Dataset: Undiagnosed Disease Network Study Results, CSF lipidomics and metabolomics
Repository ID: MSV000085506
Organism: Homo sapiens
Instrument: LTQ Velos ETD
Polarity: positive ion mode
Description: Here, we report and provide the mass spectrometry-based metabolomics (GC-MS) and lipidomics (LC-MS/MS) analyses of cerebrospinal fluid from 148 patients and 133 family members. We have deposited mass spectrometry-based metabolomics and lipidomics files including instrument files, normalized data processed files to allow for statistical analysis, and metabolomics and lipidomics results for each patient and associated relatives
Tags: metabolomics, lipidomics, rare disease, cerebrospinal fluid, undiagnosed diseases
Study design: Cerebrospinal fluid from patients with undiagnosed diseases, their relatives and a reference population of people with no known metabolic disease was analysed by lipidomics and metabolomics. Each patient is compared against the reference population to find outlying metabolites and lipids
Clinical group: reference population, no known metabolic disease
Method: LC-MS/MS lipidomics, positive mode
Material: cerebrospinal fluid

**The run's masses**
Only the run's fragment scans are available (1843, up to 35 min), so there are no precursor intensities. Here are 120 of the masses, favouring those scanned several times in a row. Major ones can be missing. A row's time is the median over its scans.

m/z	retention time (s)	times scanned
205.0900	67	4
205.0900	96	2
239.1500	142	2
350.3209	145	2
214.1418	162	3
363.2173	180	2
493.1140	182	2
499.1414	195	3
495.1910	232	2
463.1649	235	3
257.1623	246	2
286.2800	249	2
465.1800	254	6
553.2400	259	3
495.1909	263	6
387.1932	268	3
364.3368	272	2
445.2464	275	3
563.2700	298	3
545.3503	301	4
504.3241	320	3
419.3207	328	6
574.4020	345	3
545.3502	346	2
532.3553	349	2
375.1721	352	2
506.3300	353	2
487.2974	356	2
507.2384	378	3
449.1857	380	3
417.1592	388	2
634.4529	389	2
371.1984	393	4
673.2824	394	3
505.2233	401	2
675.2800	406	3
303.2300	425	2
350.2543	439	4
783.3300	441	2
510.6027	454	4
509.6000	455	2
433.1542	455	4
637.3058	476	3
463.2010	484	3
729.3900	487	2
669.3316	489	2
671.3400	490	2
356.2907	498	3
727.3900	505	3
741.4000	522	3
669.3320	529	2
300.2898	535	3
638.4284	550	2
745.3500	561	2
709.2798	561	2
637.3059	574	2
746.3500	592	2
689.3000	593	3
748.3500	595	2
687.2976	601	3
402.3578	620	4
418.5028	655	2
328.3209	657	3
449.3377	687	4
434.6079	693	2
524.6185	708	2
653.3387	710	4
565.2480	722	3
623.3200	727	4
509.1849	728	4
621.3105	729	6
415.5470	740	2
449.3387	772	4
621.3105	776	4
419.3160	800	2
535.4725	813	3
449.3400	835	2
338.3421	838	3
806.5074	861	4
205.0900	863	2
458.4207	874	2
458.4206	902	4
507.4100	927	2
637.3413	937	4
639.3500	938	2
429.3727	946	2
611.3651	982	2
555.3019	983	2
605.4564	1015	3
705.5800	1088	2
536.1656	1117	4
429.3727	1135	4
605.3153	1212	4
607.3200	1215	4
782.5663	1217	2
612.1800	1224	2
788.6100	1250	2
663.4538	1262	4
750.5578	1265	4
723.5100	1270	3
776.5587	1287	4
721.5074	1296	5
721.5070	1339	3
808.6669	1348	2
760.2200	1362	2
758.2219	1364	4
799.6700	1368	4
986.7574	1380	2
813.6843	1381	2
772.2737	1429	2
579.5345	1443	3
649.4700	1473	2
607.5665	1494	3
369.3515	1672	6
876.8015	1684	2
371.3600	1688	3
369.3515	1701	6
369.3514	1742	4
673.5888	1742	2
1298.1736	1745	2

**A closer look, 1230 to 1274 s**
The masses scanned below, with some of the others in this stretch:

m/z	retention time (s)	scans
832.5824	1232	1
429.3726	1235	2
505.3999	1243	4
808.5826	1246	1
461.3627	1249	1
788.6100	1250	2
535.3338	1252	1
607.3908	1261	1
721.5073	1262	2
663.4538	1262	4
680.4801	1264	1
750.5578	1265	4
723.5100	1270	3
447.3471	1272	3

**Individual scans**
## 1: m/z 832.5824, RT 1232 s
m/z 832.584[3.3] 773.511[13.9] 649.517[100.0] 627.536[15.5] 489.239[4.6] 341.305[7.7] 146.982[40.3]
A weak lead: PC 38:4, C46H84NO8P, [M+Na]+.
Peak formulas, by exact mass:
146.982 = C2H5NaO4P+
341.305 = C21H41O3+
489.239 = C25H39NaO6P+
773.511 = C43H75NaO8P+ loss of C3H9N
832.584 = precursor

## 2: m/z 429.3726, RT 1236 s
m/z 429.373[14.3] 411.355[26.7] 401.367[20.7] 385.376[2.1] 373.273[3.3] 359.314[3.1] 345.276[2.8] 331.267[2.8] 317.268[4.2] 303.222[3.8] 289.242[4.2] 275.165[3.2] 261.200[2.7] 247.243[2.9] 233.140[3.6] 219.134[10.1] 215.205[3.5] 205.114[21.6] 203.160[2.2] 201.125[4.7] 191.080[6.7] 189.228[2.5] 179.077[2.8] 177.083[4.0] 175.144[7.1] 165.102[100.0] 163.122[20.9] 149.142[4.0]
Ion formula C29H49O2+; adduct and structure open. A better scan would help confirm this. Some main peaks are unassigned, so the spectrum may be mixed.

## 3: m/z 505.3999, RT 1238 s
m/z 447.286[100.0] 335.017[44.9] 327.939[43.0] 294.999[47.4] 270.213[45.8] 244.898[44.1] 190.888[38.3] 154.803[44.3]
Ion formula probably C30H53N2O4+. A better scan would help confirm this. Some main peaks are unassigned, so the spectrum may be mixed.

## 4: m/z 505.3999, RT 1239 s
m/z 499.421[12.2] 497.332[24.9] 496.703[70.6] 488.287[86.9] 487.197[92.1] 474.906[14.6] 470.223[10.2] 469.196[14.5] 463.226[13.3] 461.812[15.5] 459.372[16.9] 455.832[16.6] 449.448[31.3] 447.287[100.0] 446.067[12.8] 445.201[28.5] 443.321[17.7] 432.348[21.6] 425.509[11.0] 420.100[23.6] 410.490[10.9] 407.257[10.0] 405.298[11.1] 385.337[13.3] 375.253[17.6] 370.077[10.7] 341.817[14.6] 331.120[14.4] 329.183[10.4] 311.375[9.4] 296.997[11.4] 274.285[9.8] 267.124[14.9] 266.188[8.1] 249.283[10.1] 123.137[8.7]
Ion formula probably C30H53N2O4+. A better scan would help confirm this. Some main peaks are unassigned, so the spectrum may be mixed.

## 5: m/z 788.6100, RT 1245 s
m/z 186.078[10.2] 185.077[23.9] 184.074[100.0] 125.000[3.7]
Ion formula probably C44H87NO8P+. Another ion of the same compound would help confirm this.
Peak formulas, by exact mass:
184.074 = C5H15NO4P+

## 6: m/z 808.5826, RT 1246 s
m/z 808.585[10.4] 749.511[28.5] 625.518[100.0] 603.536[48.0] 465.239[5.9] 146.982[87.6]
Ion formula probably C44H84NNaO8P+. Class: Glycerophospholipids.
Peak formulas, by exact mass:
146.982 = C2H5NaO4P+
465.239 = C23H39NaO6P+
749.511 = C41H75NaO8P+ loss of C3H9N
808.585 = precursor

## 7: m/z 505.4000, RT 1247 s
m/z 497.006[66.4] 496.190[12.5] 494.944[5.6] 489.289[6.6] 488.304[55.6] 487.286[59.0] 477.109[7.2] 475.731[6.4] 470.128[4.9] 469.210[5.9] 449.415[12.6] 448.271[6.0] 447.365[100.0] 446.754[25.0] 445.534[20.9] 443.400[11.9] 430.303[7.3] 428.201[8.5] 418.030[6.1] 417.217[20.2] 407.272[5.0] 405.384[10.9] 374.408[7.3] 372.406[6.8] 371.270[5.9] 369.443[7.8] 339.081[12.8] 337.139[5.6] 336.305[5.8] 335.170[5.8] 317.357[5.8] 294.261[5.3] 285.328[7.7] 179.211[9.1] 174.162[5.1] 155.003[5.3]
Ion formula probably C30H53N2O4+. A better scan would help confirm this. Some main peaks are unassigned, so the spectrum may be mixed.

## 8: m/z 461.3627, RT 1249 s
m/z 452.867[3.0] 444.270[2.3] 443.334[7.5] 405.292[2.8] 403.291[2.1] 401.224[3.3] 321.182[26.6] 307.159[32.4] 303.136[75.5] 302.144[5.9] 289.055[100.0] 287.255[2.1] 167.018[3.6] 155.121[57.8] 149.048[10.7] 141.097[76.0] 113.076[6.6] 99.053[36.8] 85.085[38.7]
Ion formula C29H49O4+; adduct and structure open. A better scan would help confirm this. Some main peaks are unassigned, so the spectrum may be mixed.

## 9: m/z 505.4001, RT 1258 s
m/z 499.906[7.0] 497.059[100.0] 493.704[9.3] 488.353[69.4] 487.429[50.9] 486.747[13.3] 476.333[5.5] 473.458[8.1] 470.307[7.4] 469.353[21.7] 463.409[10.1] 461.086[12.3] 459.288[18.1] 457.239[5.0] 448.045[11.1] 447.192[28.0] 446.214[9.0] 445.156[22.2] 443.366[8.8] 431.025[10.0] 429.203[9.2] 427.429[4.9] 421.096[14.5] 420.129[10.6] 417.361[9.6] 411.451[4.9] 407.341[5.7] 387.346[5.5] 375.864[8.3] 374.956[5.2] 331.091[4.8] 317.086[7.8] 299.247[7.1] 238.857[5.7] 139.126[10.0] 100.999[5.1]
Ion formula probably C30H53N2O4+. A better scan would help confirm this. Some main peaks are unassigned, so the spectrum may be mixed.

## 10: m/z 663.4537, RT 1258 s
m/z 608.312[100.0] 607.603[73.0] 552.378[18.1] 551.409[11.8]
Ion formula C42H64O4P+; adduct and structure open. A better scan would help confirm this. Some main peaks are unassigned, so the spectrum may be mixed.

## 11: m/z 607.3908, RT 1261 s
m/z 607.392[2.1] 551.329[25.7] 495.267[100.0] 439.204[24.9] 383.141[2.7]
Ion C38H56O4P+, likely [M+H]+ of C38H55O4P; structure open. Class: Organic phosphoric acids and derivatives.
Peak formulas, by exact mass:
439.204 = C26H32O4P+
495.267 = C30H40O4P+
551.329 = C34H48O4P+ loss of C4H8
607.392 = precursor
Possible structures for C38H55O4P [M+H]+ (probability):
CC(C)(C)c1ccc(OP(=O)(Oc2ccc(C(C)(C)C)cc2C(C)(C)C)Oc2ccc(C(C)(C)C)cc2C(C)(C)C)cc1 (in silico): 0.16
(2-tert-butylphenyl) bis(2,4-ditert-butylphenyl) phosphate, CC(C)(C)c1ccc(OP(=O)(Oc2ccccc2C(C)(C)C)Oc2ccc(C(C)(C)C)cc2C(C)(C)C)c(C(C)(C)C)c1: 0.04
other: 0.80

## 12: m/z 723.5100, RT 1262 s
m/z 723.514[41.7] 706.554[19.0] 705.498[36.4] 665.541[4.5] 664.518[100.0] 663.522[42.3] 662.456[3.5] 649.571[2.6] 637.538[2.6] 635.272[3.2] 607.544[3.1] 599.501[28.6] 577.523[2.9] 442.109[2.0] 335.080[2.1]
Losses from the precursor: H2O to 705.498. Formula candidates: C39H71N4O6S+ 0.17.

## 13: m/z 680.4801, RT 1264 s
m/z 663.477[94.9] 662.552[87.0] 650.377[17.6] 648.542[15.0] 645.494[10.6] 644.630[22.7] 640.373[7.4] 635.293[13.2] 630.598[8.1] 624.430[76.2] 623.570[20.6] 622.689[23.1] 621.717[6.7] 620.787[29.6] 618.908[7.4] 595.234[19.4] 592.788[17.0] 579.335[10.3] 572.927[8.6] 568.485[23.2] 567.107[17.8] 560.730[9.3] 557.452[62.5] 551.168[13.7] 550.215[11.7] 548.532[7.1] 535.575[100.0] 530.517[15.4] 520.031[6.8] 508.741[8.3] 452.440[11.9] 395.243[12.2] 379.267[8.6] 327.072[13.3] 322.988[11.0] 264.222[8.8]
Ion formula probably C42H67NO4P+. Another ion of the same compound would help confirm this.

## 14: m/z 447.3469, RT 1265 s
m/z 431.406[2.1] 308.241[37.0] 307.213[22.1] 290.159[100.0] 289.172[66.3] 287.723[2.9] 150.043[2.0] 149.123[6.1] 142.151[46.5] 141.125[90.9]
Ion formula probably C28H47O4+. A better scan would help confirm this. Some main peaks are unassigned, so the spectrum may be mixed.

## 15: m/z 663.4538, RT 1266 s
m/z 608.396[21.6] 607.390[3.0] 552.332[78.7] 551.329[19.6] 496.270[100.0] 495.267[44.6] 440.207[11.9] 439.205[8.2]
Likely Tris(2,4-di-tert-butylphenyl)phosphate, CC(C)(C)c1ccc(OP(=O)(Oc2ccc(C(C)(C)C)cc2C(C)(C)C)Oc2ccc(C(C)(C)C)cc2C(C)(C)C)c(C(C)(C)C)c1 (C42H63O4P, [M+H]+).

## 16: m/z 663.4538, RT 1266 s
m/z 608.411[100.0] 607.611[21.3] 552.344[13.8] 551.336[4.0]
Likely Tris(2,4-di-tert-butylphenyl)phosphate, CC(C)(C)c1ccc(OP(=O)(Oc2ccc(C(C)(C)C)cc2C(C)(C)C)Oc2ccc(C(C)(C)C)cc2C(C)(C)C)c(C(C)(C)C)c1 (C42H63O4P, [M+H]+). Class: Organic phosphoric acids and derivatives. A better scan would help confirm this.
Possible structures for C42H63O4P [M+H]+ (probability):
Tris(2,4-di-tert-butylphenyl)phosphate, CC(C)(C)c1ccc(OP(=O)(Oc2ccc(C(C)(C)C)cc2C(C)(C)C)Oc2ccc(C(C)(C)C)cc2C(C)(C)C)c(C(C)(C)C)c1: 0.78
other: 0.22

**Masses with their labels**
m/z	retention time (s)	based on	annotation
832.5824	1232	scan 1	tentatively PC 38:4, C46H84NO8P [M+Na]+
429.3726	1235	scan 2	probably C29H49O2+ (the spectrum may be mixed)
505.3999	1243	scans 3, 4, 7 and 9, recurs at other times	tentatively C30H53N2O4+ (the spectrum may be mixed) (perhaps background, or a peak's tail)
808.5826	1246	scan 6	tentatively C44H84NNaO8P+
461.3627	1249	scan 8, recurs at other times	probably C29H49O4+ (the spectrum may be mixed) (perhaps background, or a peak's tail)
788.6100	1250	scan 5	tentatively C44H87NO8P+
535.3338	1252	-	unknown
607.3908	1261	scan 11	probably C38H55O4P [M+H]+
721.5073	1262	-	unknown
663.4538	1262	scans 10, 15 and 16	likely Tris(2,4-di-tert-butylphenyl)phosphate, C42H63O4P [M+H]+, usually a lab contaminant
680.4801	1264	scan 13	tentatively C42H67NO4P+
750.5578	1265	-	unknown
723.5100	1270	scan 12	unknown
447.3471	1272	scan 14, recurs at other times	tentatively C28H47O4+ (the spectrum may be mixed) (perhaps background, or a peak's tail)